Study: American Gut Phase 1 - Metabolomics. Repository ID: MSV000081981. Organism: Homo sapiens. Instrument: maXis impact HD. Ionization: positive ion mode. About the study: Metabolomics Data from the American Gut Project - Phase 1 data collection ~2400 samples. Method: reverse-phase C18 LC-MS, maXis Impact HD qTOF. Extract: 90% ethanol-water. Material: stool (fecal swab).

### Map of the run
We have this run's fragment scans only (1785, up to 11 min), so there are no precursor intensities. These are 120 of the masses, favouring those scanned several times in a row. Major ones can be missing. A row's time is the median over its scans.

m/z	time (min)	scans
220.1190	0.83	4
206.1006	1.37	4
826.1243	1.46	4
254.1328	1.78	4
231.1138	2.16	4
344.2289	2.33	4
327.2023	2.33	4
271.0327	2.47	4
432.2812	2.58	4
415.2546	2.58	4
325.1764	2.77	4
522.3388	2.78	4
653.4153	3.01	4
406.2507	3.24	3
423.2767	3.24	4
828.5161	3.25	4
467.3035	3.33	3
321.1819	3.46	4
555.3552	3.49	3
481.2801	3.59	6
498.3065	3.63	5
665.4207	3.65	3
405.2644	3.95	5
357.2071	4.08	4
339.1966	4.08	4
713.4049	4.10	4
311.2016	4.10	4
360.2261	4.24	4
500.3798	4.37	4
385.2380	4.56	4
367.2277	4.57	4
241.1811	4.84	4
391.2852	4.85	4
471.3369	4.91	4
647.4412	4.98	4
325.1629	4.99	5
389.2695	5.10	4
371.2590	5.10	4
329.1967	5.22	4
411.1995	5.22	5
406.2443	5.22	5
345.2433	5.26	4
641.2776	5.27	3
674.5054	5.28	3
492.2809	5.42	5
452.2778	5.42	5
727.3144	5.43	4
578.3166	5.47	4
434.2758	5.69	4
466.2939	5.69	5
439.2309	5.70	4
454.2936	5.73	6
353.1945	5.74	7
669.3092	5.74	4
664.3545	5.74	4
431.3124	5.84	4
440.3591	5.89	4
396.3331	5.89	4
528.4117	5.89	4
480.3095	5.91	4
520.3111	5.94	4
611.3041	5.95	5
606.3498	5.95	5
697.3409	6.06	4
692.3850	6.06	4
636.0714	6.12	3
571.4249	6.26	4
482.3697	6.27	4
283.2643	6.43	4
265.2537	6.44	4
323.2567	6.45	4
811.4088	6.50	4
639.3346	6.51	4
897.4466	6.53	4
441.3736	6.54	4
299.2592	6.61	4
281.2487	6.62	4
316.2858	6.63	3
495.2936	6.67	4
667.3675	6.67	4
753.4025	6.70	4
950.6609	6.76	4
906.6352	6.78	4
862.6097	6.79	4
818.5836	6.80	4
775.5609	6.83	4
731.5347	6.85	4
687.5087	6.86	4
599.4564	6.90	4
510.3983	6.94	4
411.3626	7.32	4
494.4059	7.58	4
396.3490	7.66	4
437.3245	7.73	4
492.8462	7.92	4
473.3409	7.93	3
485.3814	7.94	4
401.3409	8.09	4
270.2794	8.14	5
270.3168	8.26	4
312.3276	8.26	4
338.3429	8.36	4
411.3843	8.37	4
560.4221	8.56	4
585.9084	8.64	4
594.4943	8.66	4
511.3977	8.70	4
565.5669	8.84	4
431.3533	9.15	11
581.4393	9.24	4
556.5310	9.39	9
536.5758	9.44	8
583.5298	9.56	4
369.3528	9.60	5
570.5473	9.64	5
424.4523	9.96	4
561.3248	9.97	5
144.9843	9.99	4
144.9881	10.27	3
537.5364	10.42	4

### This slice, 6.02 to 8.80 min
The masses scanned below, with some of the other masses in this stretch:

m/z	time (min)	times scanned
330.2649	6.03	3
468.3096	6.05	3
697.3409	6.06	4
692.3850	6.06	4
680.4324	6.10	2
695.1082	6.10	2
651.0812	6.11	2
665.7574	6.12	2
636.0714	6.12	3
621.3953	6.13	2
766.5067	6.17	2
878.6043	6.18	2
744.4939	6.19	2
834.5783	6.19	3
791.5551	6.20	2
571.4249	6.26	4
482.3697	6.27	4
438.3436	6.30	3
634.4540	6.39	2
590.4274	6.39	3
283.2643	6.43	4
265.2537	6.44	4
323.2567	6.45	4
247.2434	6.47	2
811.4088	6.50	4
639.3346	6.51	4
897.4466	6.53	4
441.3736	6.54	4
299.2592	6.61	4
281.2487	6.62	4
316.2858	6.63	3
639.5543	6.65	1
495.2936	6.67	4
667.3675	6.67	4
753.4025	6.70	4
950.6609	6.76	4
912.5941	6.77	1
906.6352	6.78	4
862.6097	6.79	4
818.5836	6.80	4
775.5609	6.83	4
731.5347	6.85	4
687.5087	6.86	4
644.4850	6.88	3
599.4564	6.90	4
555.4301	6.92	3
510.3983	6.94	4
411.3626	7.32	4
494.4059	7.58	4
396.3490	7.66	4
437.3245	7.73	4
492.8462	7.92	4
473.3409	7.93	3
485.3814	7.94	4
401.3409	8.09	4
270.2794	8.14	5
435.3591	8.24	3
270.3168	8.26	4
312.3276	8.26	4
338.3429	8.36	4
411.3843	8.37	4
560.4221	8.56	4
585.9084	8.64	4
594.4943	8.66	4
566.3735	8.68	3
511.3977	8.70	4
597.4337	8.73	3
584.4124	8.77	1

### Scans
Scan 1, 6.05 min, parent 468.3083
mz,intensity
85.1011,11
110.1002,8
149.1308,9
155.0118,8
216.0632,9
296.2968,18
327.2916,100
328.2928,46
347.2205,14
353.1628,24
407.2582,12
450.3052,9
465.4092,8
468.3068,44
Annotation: [M+H]+ of LPE 17:0, C22H46NO7P (rule-based lipid annotation). Branching and the place of the chain on the backbone are not determined.
Fragment ions:
  85.1011: C6H13+
  155.0118: C3H8O5P+
  216.0632: C5H15NO6P+
  296.2968: C19H38NO+
  327.2916: C20H39O3+
  407.2582: C20H40O6P+ (loss of C2H7NO)
  468.3068: precursor

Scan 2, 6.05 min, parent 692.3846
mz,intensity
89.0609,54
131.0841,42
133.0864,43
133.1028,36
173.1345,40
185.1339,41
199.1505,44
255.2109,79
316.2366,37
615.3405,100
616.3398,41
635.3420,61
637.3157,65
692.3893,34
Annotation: Tentative composition C33H58NO14+. A better scan would help confirm this.
Fragment ions:
  89.0609: C4H9O2+
  185.1339: C14H17+
  255.2109: C19H27+
  615.3405: C31H51O12+ (loss of C2H7NO2)
  692.3893: precursor

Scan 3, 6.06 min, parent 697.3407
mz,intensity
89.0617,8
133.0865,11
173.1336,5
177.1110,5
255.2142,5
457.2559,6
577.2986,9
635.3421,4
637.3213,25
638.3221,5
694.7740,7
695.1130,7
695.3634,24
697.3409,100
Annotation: Tentative composition C33H54NaO14+. A better scan would help confirm this.
Fragment ions:
  173.1336: C13H17+
  457.2559: C25H38NaO6+
  577.2986: C29H46NaO10+
  635.3421: C32H52NaO11+ (loss of CH2O3)
  637.3213: C31H50NaO12+ (loss of C2H4O2)
  697.3409: precursor

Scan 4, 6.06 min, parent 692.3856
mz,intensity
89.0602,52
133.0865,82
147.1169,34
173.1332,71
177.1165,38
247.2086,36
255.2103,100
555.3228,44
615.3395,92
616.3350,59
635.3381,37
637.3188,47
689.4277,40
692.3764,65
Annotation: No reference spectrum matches. No formula scored well. Small ions: 173.1332 C13H17+, 147.1169 C11H15+, 89.0602 C4H9O2+.

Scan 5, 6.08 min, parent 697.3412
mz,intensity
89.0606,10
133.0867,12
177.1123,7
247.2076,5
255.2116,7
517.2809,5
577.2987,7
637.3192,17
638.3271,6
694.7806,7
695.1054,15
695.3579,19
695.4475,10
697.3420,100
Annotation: Tentative composition C33H54NaO14+. A better scan would help confirm this.
Fragment ions:
  89.0606: C4H9O2+
  177.1123: C8H17O4+
  247.2076: C17H27O+
  255.2116: C19H27+
  517.2809: C27H42NaO8+
  577.2987: C29H46NaO10+
  637.3192: C31H50NaO12+ (loss of C2H4O2)
  638.3271: C31H51NaO12+•
  697.3420: precursor

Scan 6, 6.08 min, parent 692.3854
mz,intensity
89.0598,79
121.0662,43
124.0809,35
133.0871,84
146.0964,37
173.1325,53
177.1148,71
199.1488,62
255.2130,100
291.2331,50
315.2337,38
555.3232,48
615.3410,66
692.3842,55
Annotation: Tentative composition C33H58NO14+. A better scan would help confirm this.
Fragment ions:
  89.0598: C4H9O2+
  121.0662: C8H9O+
  146.0964: C10H12N+
  173.1325: C13H17+
  177.1148: C11H15NO+•
  199.1488: C15H19+
  255.2130: C19H27+
  291.2331: C19H31O2+
  315.2337: C21H31O2+
  615.3410: C31H51O12+ (loss of C2H7NO2)
  692.3842: precursor

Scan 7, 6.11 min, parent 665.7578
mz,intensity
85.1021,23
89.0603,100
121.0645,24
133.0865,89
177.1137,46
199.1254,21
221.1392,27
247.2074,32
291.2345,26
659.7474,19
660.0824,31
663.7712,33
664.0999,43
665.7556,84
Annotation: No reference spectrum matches. No formula scored well. Small ions: 89.0603 C4H9O2+, 85.1021 C6H13+.

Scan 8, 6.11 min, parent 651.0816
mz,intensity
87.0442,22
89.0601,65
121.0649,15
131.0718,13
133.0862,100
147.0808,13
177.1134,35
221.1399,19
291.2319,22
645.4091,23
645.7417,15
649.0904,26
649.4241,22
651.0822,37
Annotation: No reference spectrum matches. No formula scored well. Small ions: 89.0601 C4H9O2+, 87.0442 C4H7O2+.

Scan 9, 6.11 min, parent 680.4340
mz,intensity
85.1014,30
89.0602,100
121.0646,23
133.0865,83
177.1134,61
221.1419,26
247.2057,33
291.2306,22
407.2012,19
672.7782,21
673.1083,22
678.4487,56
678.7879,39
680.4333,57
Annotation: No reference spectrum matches. No formula scored well. Small ions: 89.0602 C4H9O2+, 85.1014 C6H13+.

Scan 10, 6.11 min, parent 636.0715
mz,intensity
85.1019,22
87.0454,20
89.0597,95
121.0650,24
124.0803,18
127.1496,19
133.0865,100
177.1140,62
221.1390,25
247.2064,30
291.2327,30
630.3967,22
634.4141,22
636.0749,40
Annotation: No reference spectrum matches. No formula scored well. Small ions: 127.1496 C9H19+, 89.0597 C4H9O2+, 87.0454 C4H7O2+, 85.1019 C6H13+.

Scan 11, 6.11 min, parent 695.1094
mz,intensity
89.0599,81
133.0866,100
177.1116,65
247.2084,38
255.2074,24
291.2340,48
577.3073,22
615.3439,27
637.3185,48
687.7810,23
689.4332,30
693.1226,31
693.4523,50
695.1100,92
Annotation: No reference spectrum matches. No formula scored well. Small ions: 89.0599 C4H9O2+.

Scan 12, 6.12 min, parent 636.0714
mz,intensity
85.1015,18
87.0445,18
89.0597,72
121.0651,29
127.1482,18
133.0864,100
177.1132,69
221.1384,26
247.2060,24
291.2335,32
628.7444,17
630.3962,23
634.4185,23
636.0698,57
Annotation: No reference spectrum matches. No formula scored well. Small ions: 127.1482 C9H19+, 89.0597 C4H9O2+, 87.0445 C4H7O2+, 85.1015 C6H13+.

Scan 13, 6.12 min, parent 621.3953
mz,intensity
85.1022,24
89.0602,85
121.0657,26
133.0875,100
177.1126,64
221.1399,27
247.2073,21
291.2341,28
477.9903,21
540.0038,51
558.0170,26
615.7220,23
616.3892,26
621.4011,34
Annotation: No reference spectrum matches. No formula scored well. Small ions: 121.0657 C8H9O+, 89.0602 C4H9O2+, 85.1022 C6H13+.

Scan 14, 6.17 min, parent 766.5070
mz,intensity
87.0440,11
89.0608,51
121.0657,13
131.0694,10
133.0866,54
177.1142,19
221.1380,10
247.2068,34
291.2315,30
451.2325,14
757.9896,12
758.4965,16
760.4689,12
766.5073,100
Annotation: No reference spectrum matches. No formula scored well. Small ions: 121.0657 C8H9O+, 89.0608 C4H9O2+, 87.0440 C4H7O2+.

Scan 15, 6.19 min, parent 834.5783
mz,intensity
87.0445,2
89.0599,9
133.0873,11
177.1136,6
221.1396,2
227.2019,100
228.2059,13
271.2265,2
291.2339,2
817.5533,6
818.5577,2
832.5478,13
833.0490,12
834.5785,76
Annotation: Likely CCCCCCCCCCCC(=O)OCCOCCOCCOCCOCCOCCOCCOCCOCCOCCOCCOCCOCCOCCO or a close isomer (C40H80O16, [M+NH4]+). Likely class: Fatty Acyls.
Fragment ions:
  89.0599: C4H9O2+
  177.1136: C8H17O4+
  227.2019: C14H27O2+
  817.5533: C40H81O16+ (loss of NH3)
  834.5785: precursor

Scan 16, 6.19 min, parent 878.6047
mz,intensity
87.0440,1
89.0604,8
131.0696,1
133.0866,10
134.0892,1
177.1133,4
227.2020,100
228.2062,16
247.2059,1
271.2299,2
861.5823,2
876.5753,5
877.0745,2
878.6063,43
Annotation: Likely CCCCCCCCCCCC(=O)OCCOCCOCCOCCOCCOCCOCCOCCOCCOCCOCCOCCOCCOCCOCCO or a close isomer (C42H84O17, [M+NH4]+). Likely class: Fatty Acyls.
Fragment ions:
  89.0604: C4H9O2+
  227.2020: C14H27O2+
  878.6063: precursor

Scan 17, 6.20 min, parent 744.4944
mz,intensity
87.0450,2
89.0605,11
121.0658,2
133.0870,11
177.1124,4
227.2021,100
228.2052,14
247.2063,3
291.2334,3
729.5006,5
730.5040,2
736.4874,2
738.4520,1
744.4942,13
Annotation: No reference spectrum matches. No formula scored well. Small ions: 89.0605 C4H9O2+.

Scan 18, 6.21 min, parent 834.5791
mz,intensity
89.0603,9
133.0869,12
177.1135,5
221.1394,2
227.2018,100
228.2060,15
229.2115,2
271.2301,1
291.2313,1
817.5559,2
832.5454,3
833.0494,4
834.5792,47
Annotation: Likely CCCCCCCCCCCC(=O)OCCOCCOCCOCCOCCOCCOCCOCCOCCOCCOCCOCCOCCOCCO or a close isomer (C40H80O16, [M+NH4]+). Likely class: Fatty Acyls.
Fragment ions:
  89.0603: C4H9O2+
  177.1135: C8H17O4+
  227.2018: C14H27O2+
  834.5792: precursor

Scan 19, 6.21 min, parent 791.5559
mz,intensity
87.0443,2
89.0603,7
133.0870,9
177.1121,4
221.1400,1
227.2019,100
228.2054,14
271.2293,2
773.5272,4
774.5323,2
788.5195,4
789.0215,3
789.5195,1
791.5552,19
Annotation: [M+NH4]+ of C38H76O15; a weak lead is CCCCCCCCCCCC(=O)OCCOCCOCCOCCOCCOCCOCCOCCOCCOCCOCCOCCOCCO or something close to it. The selected precursor is its M+1 isotope peak.

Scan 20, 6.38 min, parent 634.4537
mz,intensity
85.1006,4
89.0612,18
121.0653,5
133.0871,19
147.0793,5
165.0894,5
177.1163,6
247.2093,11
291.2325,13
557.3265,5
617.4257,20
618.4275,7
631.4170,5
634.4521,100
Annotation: Composition C33H64NO10+; not identified further.
Fragment ions:
  85.1006: C6H13+
  121.0653: C8H9O+
  177.1163: C11H15NO+•
  291.2325: C19H31O2+
  617.4257: C33H61O10+ (loss of NH3)
  634.4521: precursor

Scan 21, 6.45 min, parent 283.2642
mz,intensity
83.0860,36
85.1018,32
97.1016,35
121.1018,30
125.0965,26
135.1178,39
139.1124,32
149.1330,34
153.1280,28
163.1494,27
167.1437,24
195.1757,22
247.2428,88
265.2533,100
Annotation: Composition C18H35O2+; not identified further.
Fragment ions:
  83.0860: C6H11+
  85.1018: C6H13+
  97.1016: C7H13+
  121.1018: C9H13+
  125.0965: C8H13O+
  135.1178: C10H15+
  139.1124: C9H15O+
  149.1330: C11H17+
  153.1280: C10H17O+
  167.1437: C11H19O+
  195.1757: C13H23O+ (loss of C5H12O)
  247.2428: C18H31+ (loss of 2 H2O)
  265.2533: C18H33O+ (loss of H2O)

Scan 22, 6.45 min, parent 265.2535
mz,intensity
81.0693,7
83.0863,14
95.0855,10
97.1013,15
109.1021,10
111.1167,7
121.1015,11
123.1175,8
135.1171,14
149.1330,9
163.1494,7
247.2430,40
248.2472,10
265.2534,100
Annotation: Composition C18H33O+; not identified further. Likely class: Fatty Acyls.
Fragment ions:
  81.0693: C6H9+
  83.0863: C6H11+
  95.0855: C7H11+
  97.1013: C7H13+
  109.1021: C8H13+
  111.1167: C8H15+
  121.1015: C9H13+
  123.1175: C9H15+
  135.1171: C10H15+
  149.1330: C11H17+
  163.1494: C12H19+
  247.2430: C18H31+ (loss of H2O)
  265.2534: precursor

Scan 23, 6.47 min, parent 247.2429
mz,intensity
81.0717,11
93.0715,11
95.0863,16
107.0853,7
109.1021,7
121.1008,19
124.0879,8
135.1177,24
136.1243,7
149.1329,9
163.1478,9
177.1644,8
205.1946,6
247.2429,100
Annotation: Composition C18H31+; not identified further.
Fragment ions:
  95.0863: C7H11+
  107.0853: C8H11+
  109.1021: C8H13+
  121.1008: C9H13+
  135.1177: C10H15+
  149.1329: C11H17+ (loss of C7H14)
  163.1478: C12H19+ (loss of C6H12)
  177.1644: C13H21+ (loss of C5H10)
  205.1946: C15H25+ (loss of C3H6)
  247.2429: precursor

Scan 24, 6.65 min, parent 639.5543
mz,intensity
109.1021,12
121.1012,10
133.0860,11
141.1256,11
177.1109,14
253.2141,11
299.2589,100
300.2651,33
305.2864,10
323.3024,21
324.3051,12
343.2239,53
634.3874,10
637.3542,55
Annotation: Tentative composition C39H75O6+. A better scan would help confirm this.

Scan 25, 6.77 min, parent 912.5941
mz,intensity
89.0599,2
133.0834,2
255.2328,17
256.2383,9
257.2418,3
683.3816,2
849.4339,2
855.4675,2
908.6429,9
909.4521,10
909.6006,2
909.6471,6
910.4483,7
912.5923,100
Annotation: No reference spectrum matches. No formula scored well. Small ions: 89.0599 C4H9O2+.

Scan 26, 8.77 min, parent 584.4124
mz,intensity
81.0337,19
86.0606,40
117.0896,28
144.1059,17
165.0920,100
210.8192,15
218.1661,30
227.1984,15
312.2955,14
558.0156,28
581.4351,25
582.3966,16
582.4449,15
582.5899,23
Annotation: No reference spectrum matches. No formula scored well. Small ions: 86.0606 C4H8NO+.

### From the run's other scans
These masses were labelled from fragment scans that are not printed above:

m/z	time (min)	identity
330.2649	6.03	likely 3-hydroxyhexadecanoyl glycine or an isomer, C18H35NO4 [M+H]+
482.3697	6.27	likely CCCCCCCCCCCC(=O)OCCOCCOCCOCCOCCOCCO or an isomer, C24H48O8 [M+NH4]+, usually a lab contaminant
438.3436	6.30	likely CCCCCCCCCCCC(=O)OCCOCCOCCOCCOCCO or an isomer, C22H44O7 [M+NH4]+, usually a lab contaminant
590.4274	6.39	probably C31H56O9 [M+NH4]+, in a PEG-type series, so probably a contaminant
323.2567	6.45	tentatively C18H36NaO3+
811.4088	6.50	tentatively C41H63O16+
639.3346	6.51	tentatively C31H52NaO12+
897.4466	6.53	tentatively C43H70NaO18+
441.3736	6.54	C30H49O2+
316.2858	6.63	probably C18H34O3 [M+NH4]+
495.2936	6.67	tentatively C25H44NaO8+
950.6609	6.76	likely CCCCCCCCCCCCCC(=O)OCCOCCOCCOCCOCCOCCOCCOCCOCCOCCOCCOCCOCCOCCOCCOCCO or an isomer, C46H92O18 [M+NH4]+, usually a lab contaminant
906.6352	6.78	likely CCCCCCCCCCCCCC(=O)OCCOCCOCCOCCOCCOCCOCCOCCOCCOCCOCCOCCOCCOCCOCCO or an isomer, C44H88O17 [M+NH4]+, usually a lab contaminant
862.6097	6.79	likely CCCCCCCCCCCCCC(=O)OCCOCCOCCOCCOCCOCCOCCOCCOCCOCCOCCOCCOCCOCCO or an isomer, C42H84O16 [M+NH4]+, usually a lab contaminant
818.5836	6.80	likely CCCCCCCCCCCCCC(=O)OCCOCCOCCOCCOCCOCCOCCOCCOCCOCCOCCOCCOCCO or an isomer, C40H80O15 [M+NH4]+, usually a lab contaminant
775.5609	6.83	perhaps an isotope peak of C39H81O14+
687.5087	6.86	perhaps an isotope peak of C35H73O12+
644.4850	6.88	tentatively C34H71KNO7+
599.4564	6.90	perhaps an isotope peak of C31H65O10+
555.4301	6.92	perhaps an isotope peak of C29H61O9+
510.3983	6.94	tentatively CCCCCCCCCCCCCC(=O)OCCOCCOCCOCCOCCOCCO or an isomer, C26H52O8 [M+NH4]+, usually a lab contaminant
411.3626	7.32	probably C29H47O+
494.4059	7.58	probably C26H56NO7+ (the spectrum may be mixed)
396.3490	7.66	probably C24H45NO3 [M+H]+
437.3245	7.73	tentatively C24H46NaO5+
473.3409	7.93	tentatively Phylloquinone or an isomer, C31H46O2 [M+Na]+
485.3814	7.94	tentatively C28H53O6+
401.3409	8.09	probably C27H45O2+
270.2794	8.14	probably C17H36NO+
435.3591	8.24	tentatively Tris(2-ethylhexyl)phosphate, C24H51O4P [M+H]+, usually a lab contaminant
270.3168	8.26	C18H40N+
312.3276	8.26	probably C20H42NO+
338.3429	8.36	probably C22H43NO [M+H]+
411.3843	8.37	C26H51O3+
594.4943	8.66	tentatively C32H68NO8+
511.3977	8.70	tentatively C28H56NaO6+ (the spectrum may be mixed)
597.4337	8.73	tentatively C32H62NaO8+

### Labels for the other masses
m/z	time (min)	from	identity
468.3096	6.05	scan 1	LPE 17:0, C22H46NO7P [M+H]+
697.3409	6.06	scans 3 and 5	tentatively C33H54NaO14+
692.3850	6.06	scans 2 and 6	tentatively C33H58NO14+
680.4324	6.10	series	probably an ethoxylated polymer, one of a series with steps of C2H4O
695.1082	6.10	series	probably an ethoxylated polymer, one of a series with steps of C2H4O
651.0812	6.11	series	probably an ethoxylated polymer, one of a series with steps of C2H4O
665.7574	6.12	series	probably an ethoxylated polymer, one of a series with steps of C2H4O
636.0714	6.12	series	probably an ethoxylated polymer, one of a series with steps of C2H4O
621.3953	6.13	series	probably an ethoxylated polymer, one of a series with steps of C2H4O
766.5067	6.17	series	probably an ethoxylated polymer, one of a series with steps of C2H4O
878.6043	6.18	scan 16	likely CCCCCCCCCCCC(=O)OCCOCCOCCOCCOCCOCCOCCOCCOCCOCCOCCOCCOCCOCCOCCO or an isomer, C42H84O17 [M+NH4]+, usually a lab contaminant
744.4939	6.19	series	probably an ethoxylated polymer, one of a series with steps of C2H4O
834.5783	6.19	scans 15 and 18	likely CCCCCCCCCCCC(=O)OCCOCCOCCOCCOCCOCCOCCOCCOCCOCCOCCOCCOCCOCCO or an isomer, C40H80O16 [M+NH4]+, usually a lab contaminant
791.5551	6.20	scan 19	perhaps an isotope peak of C38H80NO15+, in a PEG-type series, so probably a contaminant
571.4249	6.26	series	probably an ethoxylated polymer, one of a series with steps of C2H4O
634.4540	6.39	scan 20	C33H64NO10+, in a PEG-type series, so probably a contaminant
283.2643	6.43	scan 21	C18H35O2+
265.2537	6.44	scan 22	C18H33O+
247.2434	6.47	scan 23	C18H31+
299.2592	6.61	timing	probably [M+H]+ of the molecule that gives 316.2858 (C18H34O3)
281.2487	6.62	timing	probably [M+H-H2O]+ of the molecule that gives 316.2858 (C18H34O3)
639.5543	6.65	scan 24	tentatively C39H75O6+
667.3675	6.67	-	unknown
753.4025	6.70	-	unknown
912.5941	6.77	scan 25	unknown
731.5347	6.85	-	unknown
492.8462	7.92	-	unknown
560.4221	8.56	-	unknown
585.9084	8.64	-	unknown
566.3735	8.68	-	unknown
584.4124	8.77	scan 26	unknown

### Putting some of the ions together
- At 6.63 min, 3 masses probably come from one molecule, C18H34O3: 316.2858 [M+NH4]+, 299.2592 [M+H]+ and 281.2487 [M+H-H2O]+.